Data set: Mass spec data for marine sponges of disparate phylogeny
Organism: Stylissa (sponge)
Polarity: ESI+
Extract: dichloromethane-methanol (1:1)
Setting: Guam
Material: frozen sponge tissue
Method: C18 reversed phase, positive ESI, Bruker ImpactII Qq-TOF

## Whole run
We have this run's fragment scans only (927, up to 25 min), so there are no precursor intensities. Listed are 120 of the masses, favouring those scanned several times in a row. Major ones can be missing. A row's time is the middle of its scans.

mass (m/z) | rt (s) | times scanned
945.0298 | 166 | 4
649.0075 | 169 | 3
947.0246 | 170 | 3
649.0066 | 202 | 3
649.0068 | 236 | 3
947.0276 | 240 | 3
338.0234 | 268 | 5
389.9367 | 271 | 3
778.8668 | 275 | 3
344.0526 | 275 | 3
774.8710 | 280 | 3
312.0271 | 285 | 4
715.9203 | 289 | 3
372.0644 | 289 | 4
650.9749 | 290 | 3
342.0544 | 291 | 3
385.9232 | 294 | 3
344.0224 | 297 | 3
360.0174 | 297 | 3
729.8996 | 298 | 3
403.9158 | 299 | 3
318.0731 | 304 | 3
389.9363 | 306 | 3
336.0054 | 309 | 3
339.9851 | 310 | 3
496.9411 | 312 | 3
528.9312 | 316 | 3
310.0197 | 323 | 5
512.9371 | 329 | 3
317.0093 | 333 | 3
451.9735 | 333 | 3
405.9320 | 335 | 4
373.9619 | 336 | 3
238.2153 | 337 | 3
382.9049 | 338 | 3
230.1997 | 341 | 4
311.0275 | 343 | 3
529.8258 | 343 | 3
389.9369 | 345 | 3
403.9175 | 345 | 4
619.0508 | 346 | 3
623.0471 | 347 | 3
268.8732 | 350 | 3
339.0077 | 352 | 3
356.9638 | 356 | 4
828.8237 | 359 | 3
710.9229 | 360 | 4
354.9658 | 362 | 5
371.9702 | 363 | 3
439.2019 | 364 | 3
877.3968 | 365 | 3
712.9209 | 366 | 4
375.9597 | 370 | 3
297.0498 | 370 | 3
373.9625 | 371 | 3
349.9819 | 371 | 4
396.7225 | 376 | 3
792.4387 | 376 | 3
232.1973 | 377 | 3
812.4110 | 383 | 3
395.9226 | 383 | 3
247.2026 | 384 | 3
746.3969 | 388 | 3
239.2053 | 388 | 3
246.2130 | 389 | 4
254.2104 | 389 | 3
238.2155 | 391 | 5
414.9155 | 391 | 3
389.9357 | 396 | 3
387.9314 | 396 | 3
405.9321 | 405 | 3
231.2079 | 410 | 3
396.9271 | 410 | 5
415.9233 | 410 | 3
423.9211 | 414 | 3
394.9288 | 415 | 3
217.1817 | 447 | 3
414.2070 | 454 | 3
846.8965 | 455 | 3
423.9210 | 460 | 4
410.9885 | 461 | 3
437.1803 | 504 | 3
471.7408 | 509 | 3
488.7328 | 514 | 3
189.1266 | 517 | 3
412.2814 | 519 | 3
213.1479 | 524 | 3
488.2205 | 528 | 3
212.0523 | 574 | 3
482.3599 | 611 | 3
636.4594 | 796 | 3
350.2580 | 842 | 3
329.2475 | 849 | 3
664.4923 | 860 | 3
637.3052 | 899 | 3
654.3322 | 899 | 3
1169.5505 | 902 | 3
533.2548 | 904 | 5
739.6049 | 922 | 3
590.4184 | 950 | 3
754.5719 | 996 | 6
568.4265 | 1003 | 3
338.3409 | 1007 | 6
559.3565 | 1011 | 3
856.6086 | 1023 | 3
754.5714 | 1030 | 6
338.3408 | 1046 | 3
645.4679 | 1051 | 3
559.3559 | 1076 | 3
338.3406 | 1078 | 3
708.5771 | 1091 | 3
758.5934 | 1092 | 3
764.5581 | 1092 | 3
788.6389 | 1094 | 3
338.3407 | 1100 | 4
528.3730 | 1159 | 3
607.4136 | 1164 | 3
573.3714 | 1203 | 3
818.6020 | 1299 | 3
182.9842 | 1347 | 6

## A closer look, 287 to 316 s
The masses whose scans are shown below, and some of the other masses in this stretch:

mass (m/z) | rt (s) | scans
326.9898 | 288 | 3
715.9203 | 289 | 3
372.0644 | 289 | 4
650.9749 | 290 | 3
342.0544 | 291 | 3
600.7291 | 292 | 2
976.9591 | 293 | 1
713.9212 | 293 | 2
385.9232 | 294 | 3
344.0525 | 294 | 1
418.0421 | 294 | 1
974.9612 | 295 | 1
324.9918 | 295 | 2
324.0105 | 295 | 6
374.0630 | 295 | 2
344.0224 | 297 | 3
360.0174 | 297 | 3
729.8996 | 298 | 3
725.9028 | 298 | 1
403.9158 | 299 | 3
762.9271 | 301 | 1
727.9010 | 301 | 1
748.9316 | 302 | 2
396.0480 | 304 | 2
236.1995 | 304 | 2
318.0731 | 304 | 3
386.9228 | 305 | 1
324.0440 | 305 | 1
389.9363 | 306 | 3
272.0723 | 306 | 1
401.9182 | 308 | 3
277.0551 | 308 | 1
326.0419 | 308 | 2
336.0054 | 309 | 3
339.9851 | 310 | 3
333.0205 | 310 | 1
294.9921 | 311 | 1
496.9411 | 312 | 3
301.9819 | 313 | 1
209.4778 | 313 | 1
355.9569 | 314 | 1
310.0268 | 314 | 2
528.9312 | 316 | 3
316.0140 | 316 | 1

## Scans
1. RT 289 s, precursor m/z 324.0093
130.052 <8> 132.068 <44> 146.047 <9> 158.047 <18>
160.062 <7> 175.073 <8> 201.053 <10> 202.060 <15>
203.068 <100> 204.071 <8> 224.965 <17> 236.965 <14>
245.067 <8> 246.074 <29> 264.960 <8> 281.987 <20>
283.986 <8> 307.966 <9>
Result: Ion C11H11BrN5O2+, likely [M+H]+ of C11H10BrN5O2; structure open. This scan alone may not settle the call.
Peak assignments:
281.987 C10H9BrN3O2+ (CH2N2 lost)
264.960 C10H6BrN2O2+ (CH5N3 lost)
236.965 C9H6BrN2O+ (C2H5N3O lost)
224.965 C8H6BrN2O+ (C3H5N3O lost)
203.068 C10H9N3O2+•
202.060 C10H8N3O2+
201.053 C10H7N3O2+•
160.062 C7H6N5+
158.047 C7H4N5+
146.047 C6H4N5+
132.068 C8H8N2+•

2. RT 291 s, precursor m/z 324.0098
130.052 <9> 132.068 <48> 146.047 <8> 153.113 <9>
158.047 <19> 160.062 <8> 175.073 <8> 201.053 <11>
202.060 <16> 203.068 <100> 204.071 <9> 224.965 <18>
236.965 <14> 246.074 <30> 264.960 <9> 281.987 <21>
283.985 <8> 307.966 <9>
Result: Ion C11H11BrN5O2+, likely [M+H]+ of C11H10BrN5O2; structure open. This scan alone may not settle the call.
Peak assignments:
281.987 C10H9BrN3O2+ (CH2N2 lost)
264.960 C10H6BrN2O2+ (CH5N3 lost)
236.965 C9H6BrN2O+ (C2H5N3O lost)
224.965 C8H6BrN2O+ (C3H5N3O lost)
203.068 C10H9N3O2+•
202.060 C10H8N3O2+
201.053 C10H7N3O2+•
160.062 C7H6N5+
146.047 C6H4N5+
132.068 C8H8N2+•

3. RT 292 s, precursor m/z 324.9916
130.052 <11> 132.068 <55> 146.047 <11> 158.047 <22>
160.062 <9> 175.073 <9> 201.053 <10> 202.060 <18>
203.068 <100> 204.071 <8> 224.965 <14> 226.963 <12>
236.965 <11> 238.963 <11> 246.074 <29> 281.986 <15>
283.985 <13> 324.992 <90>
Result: Ion C11H10BrN4O3+, likely [M+H]+ of C11H9BrN4O3; structure open.
Structure candidates for C11H9BrN4O3 [M+H]+, most likely first:
11% O=C1NC(=O)C(=C2CCNC(=O)c3[nH]cc(Br)c32)N1
5% O=C1N=C(C2CCNC(=O)c3[nH]c(Br)cc32)C(=O)N1 (in silico)
84% something else
Peak assignments:
324.992 precursor
281.986 C10H9BrN3O2+ (HNCO lost)
246.074 C11H10N4O3+•
236.965 C9H6BrN2O+ (C2H4N2O2 lost)
224.965 C8H6BrN2O+
203.068 C10H9N3O2+•
202.060 C10H8N3O2+
201.053 C10H7N3O2+•
158.047 C9H6N2O+•
146.047 C8H6N2O+•
132.068 C8H8N2+•
130.052 C8H6N2+•

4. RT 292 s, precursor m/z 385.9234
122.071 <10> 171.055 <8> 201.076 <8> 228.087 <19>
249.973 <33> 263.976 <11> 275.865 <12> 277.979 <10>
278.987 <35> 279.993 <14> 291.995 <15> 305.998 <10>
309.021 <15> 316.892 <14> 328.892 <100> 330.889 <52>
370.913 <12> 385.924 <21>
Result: Ion C11H10Br2N5O+, likely [M+H]+ of C11H9Br2N5O; structure open.
Peak assignments:
385.924 precursor
328.892 C10H7Br2N2O+ (CH3N3 lost)
316.892 C9H7Br2N2O+ (C2H3N3 lost)
305.998 C11H9BrN5O+ (HBr lost)
291.995 C11H9BrN4O+•
279.993 C10H9BrN4O+•
278.987 C10H8BrN4O+
277.979 C10H7BrN4O+•
275.865 C7H4Br2NO+
263.976 C10H7BrN3O+
249.973 C8H5BrN5+
201.076 C10H9N4O+
171.055 C10H7N2O+
122.071 C6H8N3+

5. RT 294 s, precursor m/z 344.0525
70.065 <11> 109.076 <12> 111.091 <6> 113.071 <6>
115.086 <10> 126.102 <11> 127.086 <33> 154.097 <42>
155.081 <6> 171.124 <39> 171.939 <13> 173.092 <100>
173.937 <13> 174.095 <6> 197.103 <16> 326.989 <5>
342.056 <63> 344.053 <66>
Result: Small ions: 115.086 C5H11N2O+, 113.071 C5H9N2O+, 111.091 C6H11N2+, 109.076 C6H9N2+, 70.065 C4H8N+.

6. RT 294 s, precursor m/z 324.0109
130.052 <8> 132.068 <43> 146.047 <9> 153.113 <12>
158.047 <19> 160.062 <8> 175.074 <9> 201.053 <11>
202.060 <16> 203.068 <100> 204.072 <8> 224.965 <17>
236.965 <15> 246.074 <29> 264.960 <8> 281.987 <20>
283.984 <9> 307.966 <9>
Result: Ion C11H11BrN5O2+, likely [M+H]+ of C11H10BrN5O2; structure open. This scan alone may not settle the call.
Peak assignments:
281.987 C10H9BrN3O2+ (CH2N2 lost)
264.960 C10H6BrN2O2+ (CH5N3 lost)
236.965 C9H6BrN2O+ (C2H5N3O lost)
224.965 C8H6BrN2O+ (C3H5N3O lost)
203.068 C10H9N3O2+•
202.060 C10H8N3O2+
201.053 C10H7N3O2+•
160.062 C7H6N5+
132.068 C8H8N2+•

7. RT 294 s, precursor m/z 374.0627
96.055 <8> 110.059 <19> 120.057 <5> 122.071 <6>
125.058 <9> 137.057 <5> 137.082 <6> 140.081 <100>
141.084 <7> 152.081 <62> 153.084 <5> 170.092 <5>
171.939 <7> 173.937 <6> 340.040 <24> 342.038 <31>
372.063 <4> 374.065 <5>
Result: Tentative composition C13H19BrN5O3+. What was isolated is the M+2 isotope of that ion.

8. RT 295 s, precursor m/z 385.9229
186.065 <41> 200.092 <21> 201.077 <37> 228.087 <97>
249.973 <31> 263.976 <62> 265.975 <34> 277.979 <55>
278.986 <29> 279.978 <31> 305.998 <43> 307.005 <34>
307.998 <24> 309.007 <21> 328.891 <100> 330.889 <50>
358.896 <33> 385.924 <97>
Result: Ion C11H10Br2N5O+, likely [M+H]+ of C11H9Br2N5O; structure open.
Structure candidates for C11H9Br2N5O [M+H]+, most likely first:
26% Stevensine, Nc1nc(C2=CCNC(=O)c3[nH]c(Br)c(Br)c32)c[nH]1
5% N=c1[nH]cc(C2=CCNC(=O)c3[nH]cc(Br)c32)n1Br
69% something else
Peak assignments:
385.924 precursor
328.891 C10H7Br2N2O+ (CH3N3 lost)
307.005 C11H10BrN5O+•
305.998 C11H9BrN5O+ (HBr lost)
278.986 C10H8BrN4O+
277.979 C10H7BrN4O+•
263.976 C10H7BrN3O+
201.077 C10H9N4O+
200.092 C10H10N5+
186.065 C10H8N3O+

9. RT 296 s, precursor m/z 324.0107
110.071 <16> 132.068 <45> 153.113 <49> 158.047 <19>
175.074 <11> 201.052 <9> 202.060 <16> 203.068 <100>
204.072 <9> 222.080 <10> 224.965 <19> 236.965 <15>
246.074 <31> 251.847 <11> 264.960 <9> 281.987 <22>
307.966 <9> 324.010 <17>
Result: Ion C11H11BrN5O2+, likely [M+H]+ of C11H10BrN5O2; structure open. This scan alone may not settle the call.
Peak assignments:
324.010 precursor
281.987 C10H9BrN3O2+ (CH2N2 lost)
264.960 C10H6BrN2O2+ (CH5N3 lost)
236.965 C9H6BrN2O+ (C2H5N3O lost)
224.965 C8H6BrN2O+ (C3H5N3O lost)
203.068 C10H9N3O2+•
202.060 C10H8N3O2+
132.068 C8H8N2+•
110.071 C5H8N3+

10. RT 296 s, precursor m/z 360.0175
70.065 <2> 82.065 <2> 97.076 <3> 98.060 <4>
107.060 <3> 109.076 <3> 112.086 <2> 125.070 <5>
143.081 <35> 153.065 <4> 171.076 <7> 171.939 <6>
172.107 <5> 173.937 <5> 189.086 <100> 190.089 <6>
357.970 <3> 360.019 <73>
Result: [M+H]+ of C12H14BrN3O5; a weak lead is CC1(COC(=O)c2cc(Br)c[nH]2)NC=NC(C(=O)O)C1O or something close to it.
Structure candidates for C12H14BrN3O5 [M+H]+, most likely first:
36% CC1(COC(=O)c2cc(Br)c[nH]2)NC=NC(C(=O)O)C1O
4% O=C(OCC1(CO)CC(C(=O)O)N=CN1)c1cc(Br)c[nH]1 (in silico)
60% something else
Peak assignments:
360.019 precursor
189.086 C7H13N2O4+
171.939 C5H3BrNO+
171.076 C7H11N2O3+
143.081 C6H11N2O2+
125.070 C6H9N2O+
98.060 C5H8NO+

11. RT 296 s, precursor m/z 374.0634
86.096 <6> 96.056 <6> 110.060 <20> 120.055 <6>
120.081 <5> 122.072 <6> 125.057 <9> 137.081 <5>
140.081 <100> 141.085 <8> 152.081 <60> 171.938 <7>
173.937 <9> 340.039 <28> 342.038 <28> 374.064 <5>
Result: Tentative composition C13H19BrN5O3+. What was isolated is the M+2 isotope of that ion.

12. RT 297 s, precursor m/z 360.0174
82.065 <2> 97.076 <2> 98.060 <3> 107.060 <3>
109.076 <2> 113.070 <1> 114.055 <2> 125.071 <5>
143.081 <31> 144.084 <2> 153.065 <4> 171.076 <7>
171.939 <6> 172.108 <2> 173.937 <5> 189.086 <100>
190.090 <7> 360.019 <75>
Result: [M+H]+ of C12H14BrN3O5; a weak lead is CC1(COC(=O)c2cc(Br)c[nH]2)NC=NC(C(=O)O)C1O or something close to it.
Structure candidates for C12H14BrN3O5 [M+H]+, most likely first:
36% CC1(COC(=O)c2cc(Br)c[nH]2)NC=NC(C(=O)O)C1O
4% O=C(OCC1(CO)CC(C(=O)O)N=CN1)c1cc(Br)c[nH]1 (in silico)
60% something else
Peak assignments:
360.019 precursor
189.086 C7H13N2O4+
171.939 C5H3BrNO+
171.076 C7H11N2O3+
143.081 C6H11N2O2+
125.071 C6H9N2O+

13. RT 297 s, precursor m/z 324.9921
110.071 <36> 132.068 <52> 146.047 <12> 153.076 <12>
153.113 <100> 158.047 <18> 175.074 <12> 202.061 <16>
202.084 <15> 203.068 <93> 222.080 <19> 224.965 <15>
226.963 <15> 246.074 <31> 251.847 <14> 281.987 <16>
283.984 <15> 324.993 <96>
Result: Ion C11H10BrN4O3+, likely [M+H]+ of C11H9BrN4O3; structure open. This scan alone may not settle the call.
Structure candidates for C11H9BrN4O3 [M+H]+, most likely first:
9% O=C1NC(=O)C(=C2CCNC(=O)c3[nH]cc(Br)c32)N1
4% O=C1N=C(C2CCNC(=O)c3[nH]c(Br)cc32)C(=O)N1 (in silico)
87% something else
Peak assignments:
324.993 precursor
281.987 C10H9BrN3O2+ (HNCO lost)
246.074 C11H10N4O3+•
224.965 C8H6BrN2O+
203.068 C10H9N3O2+•
202.084 C10H10N4O+•
202.061 C10H8N3O2+
175.074 C9H9N3O+•
158.047 C9H6N2O+•
146.047 C8H6N2O+•
132.068 C8H8N2+•
110.071 C5H8N3+

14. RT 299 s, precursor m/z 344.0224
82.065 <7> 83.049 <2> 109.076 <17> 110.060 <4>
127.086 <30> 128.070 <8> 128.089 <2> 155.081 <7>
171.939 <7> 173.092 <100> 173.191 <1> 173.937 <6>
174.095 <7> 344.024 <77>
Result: Ion C12H15BrN3O4+, likely [M+H]+ of C12H14BrN3O4; structure open.
Structure candidates for C12H14BrN3O4 [M+H]+, most likely first:
62% manzacidin A, CC1(COC(=O)c2cc(Br)c[nH]2)CC(C(=O)O)N=CN1
4% CC1(COC(=O)c2ccc(Br)[nH]2)CC(C(=O)O)N=CN1
34% something else
Peak assignments:
344.024 precursor
173.092 C7H13N2O3+
171.939 C5H3BrNO+
155.081 C7H11N2O2+
128.070 C6H10NO2+
127.086 C6H11N2O+
109.076 C6H9N2+
82.065 C5H8N+

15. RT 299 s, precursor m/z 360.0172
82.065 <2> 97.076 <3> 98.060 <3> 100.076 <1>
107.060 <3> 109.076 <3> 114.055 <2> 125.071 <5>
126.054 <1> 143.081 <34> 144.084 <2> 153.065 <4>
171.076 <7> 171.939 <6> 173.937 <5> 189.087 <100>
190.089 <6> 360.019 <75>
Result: [M+H]+ of C12H14BrN3O5; a weak lead is CC1(COC(=O)c2cc(Br)c[nH]2)NC=NC(C(=O)O)C1O or something close to it.
Structure candidates for C12H14BrN3O5 [M+H]+, most likely first:
36% CC1(COC(=O)c2cc(Br)c[nH]2)NC=NC(C(=O)O)C1O
4% O=C(OCC1(CO)CC(C(=O)O)N=CN1)c1cc(Br)c[nH]1 (in silico)
60% something else
Peak assignments:
360.019 precursor
189.087 C7H13N2O4+
171.939 C5H3BrNO+
171.076 C7H11N2O3+
143.081 C6H11N2O2+
125.071 C6H9N2O+

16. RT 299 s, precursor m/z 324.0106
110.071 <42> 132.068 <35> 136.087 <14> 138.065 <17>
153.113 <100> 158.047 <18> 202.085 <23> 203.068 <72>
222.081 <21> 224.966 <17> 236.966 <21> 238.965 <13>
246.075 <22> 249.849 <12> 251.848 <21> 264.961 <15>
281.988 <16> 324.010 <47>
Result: Ion C11H11BrN5O2+, likely [M+H]+ of C11H10BrN5O2; structure open. This scan alone may not settle the call.
Peak assignments:
324.010 precursor
281.988 C10H9BrN3O2+ (CH2N2 lost)
264.961 C10H6BrN2O2+ (CH5N3 lost)
236.966 C9H6BrN2O+ (C2H5N3O lost)
224.966 C8H6BrN2O+ (C3H5N3O lost)
203.068 C10H9N3O2+•
202.085 C10H10N4O+•
138.065 C6H8N3O+
136.087 C7H10N3+
132.068 C8H8N2+•
110.071 C5H8N3+

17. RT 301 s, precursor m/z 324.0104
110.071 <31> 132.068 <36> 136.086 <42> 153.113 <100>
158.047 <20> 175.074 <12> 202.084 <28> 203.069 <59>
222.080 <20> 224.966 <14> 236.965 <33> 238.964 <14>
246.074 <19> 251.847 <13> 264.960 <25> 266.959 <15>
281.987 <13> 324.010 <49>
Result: Ion C11H11BrN5O2+, likely [M+H]+ of C11H10BrN5O2; structure open. This scan alone may not settle the call.
Peak assignments:
324.010 precursor
281.987 C10H9BrN3O2+ (CH2N2 lost)
264.960 C10H6BrN2O2+ (CH5N3 lost)
236.965 C9H6BrN2O+ (C2H5N3O lost)
224.966 C8H6BrN2O+ (C3H5N3O lost)
203.069 C10H9N3O2+•
202.084 C10H10N4O+•
136.086 C7H10N3+
132.068 C8H8N2+•
110.071 C5H8N3+

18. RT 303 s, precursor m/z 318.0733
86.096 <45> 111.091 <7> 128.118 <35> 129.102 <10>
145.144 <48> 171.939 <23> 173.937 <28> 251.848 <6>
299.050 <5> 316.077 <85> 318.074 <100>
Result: Small ions: 111.091 C6H11N2+, 86.096 C5H12N+. Often a marker: 86.096 (leucine or isoleucine immonium); isomers are possible.

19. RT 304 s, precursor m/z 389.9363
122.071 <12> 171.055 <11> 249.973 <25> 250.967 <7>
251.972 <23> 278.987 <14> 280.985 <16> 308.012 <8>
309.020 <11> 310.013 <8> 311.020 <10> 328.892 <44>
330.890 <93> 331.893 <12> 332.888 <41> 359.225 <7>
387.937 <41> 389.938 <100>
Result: Likely inorganic or metal-containing ion. This scan alone may not settle the call.

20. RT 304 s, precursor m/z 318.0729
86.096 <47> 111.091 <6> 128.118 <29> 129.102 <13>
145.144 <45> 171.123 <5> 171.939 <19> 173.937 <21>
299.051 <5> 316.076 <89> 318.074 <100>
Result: Small ions: 111.091 C6H11N2+, 86.096 C5H12N+. Often a marker: 86.096 (leucine or isoleucine immonium); isomers are possible.

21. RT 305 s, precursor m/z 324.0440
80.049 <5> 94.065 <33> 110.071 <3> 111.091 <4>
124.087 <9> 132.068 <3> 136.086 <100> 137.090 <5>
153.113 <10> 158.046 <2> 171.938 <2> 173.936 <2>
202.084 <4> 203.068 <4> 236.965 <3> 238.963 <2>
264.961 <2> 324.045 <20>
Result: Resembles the [M+H]+ spectrum of N-[3-(2-amino-1H-imidazol-5-yl)prop-2-enyl]-4-bromo-1H-pyrrole-2-carboxamide (Nc1nc(C=CCNC(=O)c2cc(Br)c[nH]2)c[nH]1, m/z 310.0298); the precursor differs by +CH2. 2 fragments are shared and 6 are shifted. Likely C12H14BrN5O, observed as [M+H]+. Likely change: one more CH2 (methylated form or homolog). Treat the relationship as a lead only.
Peak assignments:
324.045 precursor
171.938 C5H3BrNO+
153.113 C7H13N4+
136.086 C7H10N3+
124.087 C6H10N3+
110.071 C5H8N3+
94.065 C6H8N+
80.049 C5H6N+

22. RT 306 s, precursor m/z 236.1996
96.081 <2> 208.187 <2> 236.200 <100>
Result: Tentative composition C15H26NO+. This scan alone may not settle the call.

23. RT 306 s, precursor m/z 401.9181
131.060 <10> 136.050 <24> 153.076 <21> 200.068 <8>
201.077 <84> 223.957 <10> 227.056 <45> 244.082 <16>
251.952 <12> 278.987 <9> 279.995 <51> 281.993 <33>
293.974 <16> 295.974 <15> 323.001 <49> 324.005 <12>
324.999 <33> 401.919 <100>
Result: Ion C11H10Br2N5O2+, likely [M+H]+ of C11H9Br2N5O2; structure open.
Structure candidates for C11H9Br2N5O2 [M+H]+, most likely first:
40% 3-bromohymenialdisine, N=C1N=C(C2CCNC(=O)c3[nH]c(Br)c(Br)c32)C(=O)N1
60% something else
Peak assignments:
401.919 precursor
323.001 C11H10BrN5O2+•
293.974 C10H7BrN4O2+•
279.995 C10H9BrN4O+•
278.987 C10H8BrN4O+
251.952 C7H3BrN5O+
223.957 C6H3BrN5+
201.077 C10H9N4O+
153.076 C6H9N4O+
136.050 C6H6N3O+
131.060 C8H7N2+

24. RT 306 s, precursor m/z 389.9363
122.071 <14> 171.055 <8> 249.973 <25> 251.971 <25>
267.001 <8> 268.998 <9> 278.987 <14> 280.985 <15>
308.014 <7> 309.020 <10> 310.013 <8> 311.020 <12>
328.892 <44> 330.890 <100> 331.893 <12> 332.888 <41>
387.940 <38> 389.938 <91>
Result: Likely inorganic or metal-containing ion. This scan alone may not settle the call.

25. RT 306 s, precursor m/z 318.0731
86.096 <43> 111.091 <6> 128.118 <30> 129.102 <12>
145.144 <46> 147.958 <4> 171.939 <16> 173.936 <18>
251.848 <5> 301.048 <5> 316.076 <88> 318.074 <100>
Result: Small ions: 111.091 C6H11N2+, 86.096 C5H12N+. Often a marker: 86.096 (leucine or isoleucine immonium); isomers are possible.

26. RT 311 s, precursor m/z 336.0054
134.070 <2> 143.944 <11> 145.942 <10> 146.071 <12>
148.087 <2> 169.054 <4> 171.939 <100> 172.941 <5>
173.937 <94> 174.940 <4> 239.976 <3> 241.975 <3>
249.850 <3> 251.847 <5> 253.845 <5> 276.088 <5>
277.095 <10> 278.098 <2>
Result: Likely inorganic or metal-containing ion.

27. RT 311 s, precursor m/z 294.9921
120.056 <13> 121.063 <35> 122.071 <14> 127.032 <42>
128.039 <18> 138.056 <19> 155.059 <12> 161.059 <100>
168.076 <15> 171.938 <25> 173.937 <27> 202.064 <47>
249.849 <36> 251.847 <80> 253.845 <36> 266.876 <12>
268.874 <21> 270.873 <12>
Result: No confident match or formula.

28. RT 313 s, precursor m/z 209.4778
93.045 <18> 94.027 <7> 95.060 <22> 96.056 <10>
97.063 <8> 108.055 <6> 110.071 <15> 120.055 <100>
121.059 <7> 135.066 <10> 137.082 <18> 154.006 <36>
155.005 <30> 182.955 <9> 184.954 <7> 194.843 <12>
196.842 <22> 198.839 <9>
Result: Not annotated.

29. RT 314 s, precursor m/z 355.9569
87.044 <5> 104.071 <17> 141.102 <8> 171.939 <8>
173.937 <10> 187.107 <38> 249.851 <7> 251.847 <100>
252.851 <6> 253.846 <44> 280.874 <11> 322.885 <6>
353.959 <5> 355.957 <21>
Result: Small ions: 104.071 C4H10NO2+, 87.044 C4H7O2+.

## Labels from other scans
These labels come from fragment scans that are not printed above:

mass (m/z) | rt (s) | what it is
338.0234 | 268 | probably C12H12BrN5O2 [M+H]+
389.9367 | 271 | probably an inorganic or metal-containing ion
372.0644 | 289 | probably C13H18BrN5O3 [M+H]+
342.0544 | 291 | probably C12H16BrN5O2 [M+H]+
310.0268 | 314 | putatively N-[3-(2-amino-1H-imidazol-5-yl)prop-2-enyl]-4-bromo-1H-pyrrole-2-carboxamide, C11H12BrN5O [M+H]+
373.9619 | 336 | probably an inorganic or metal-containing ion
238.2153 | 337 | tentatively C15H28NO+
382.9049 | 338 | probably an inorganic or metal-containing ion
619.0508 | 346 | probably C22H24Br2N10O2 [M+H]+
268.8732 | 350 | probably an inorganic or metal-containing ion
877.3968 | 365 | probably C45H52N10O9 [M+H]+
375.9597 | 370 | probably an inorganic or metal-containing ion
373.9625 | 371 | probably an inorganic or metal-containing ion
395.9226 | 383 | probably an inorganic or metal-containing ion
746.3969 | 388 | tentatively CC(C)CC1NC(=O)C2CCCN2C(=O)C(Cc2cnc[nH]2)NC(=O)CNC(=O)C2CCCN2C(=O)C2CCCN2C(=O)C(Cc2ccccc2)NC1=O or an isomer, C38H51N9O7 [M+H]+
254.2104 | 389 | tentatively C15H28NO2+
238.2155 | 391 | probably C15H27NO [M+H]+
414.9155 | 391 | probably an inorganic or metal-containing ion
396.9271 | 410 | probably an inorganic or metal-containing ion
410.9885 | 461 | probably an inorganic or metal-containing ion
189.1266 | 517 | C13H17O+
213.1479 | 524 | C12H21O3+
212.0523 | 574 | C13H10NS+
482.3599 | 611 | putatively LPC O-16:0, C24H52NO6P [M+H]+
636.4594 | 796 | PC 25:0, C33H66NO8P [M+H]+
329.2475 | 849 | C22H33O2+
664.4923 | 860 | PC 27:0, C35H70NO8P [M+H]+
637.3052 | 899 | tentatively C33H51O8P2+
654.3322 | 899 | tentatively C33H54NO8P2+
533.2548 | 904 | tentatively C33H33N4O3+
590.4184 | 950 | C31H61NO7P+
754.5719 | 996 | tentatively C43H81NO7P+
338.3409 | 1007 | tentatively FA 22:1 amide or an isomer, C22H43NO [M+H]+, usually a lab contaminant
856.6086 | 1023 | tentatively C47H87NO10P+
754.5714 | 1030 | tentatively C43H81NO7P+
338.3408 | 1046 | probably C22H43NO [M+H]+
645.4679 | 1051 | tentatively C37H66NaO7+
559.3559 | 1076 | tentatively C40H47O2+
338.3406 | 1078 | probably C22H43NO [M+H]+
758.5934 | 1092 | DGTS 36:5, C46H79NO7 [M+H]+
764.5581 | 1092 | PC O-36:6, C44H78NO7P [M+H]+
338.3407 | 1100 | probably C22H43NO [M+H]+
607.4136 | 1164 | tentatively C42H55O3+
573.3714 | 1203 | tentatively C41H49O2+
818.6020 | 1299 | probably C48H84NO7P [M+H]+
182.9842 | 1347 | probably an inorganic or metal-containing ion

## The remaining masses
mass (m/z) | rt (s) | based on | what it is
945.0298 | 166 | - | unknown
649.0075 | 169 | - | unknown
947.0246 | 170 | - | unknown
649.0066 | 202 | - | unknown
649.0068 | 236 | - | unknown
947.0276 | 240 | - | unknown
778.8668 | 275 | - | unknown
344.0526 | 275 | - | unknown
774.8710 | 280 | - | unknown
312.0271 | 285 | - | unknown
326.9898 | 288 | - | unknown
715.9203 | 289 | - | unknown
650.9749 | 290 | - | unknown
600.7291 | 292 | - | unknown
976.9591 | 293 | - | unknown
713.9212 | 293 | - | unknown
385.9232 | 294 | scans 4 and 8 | probably C11H9Br2N5O [M+H]+
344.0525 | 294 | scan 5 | unknown
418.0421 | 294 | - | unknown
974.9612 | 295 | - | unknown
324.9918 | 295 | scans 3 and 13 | probably C11H9BrN4O3 [M+H]+
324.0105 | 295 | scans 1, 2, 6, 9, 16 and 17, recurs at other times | probably C11H10BrN5O2 [M+H]+ (perhaps background, or a peak's tail)
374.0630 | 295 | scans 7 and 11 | perhaps an isotope peak of C13H19BrN5O3+
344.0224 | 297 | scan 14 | probably C12H14BrN3O4 [M+H]+
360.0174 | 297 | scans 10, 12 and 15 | tentatively CC1(COC(=O)c2cc(Br)c[nH]2)NC=NC(C(=O)O)C1O or an isomer, C12H14BrN3O5 [M+H]+
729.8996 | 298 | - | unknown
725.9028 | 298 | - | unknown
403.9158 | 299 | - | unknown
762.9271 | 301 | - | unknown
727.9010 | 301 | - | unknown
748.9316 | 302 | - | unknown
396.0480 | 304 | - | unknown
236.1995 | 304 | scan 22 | tentatively C15H26NO+
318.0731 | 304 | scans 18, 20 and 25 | unknown
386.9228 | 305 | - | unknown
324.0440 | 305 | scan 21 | probably C12H14BrN5O [M+H]+
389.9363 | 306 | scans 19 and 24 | probably an inorganic or metal-containing ion
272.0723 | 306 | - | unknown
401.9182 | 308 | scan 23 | probably C11H9Br2N5O2 [M+H]+
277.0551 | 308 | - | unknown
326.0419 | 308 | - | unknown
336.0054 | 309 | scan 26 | probably an inorganic or metal-containing ion
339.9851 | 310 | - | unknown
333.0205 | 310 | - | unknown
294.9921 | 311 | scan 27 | unknown
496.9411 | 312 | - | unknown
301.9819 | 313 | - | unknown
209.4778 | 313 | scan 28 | unknown
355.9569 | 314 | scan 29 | unknown
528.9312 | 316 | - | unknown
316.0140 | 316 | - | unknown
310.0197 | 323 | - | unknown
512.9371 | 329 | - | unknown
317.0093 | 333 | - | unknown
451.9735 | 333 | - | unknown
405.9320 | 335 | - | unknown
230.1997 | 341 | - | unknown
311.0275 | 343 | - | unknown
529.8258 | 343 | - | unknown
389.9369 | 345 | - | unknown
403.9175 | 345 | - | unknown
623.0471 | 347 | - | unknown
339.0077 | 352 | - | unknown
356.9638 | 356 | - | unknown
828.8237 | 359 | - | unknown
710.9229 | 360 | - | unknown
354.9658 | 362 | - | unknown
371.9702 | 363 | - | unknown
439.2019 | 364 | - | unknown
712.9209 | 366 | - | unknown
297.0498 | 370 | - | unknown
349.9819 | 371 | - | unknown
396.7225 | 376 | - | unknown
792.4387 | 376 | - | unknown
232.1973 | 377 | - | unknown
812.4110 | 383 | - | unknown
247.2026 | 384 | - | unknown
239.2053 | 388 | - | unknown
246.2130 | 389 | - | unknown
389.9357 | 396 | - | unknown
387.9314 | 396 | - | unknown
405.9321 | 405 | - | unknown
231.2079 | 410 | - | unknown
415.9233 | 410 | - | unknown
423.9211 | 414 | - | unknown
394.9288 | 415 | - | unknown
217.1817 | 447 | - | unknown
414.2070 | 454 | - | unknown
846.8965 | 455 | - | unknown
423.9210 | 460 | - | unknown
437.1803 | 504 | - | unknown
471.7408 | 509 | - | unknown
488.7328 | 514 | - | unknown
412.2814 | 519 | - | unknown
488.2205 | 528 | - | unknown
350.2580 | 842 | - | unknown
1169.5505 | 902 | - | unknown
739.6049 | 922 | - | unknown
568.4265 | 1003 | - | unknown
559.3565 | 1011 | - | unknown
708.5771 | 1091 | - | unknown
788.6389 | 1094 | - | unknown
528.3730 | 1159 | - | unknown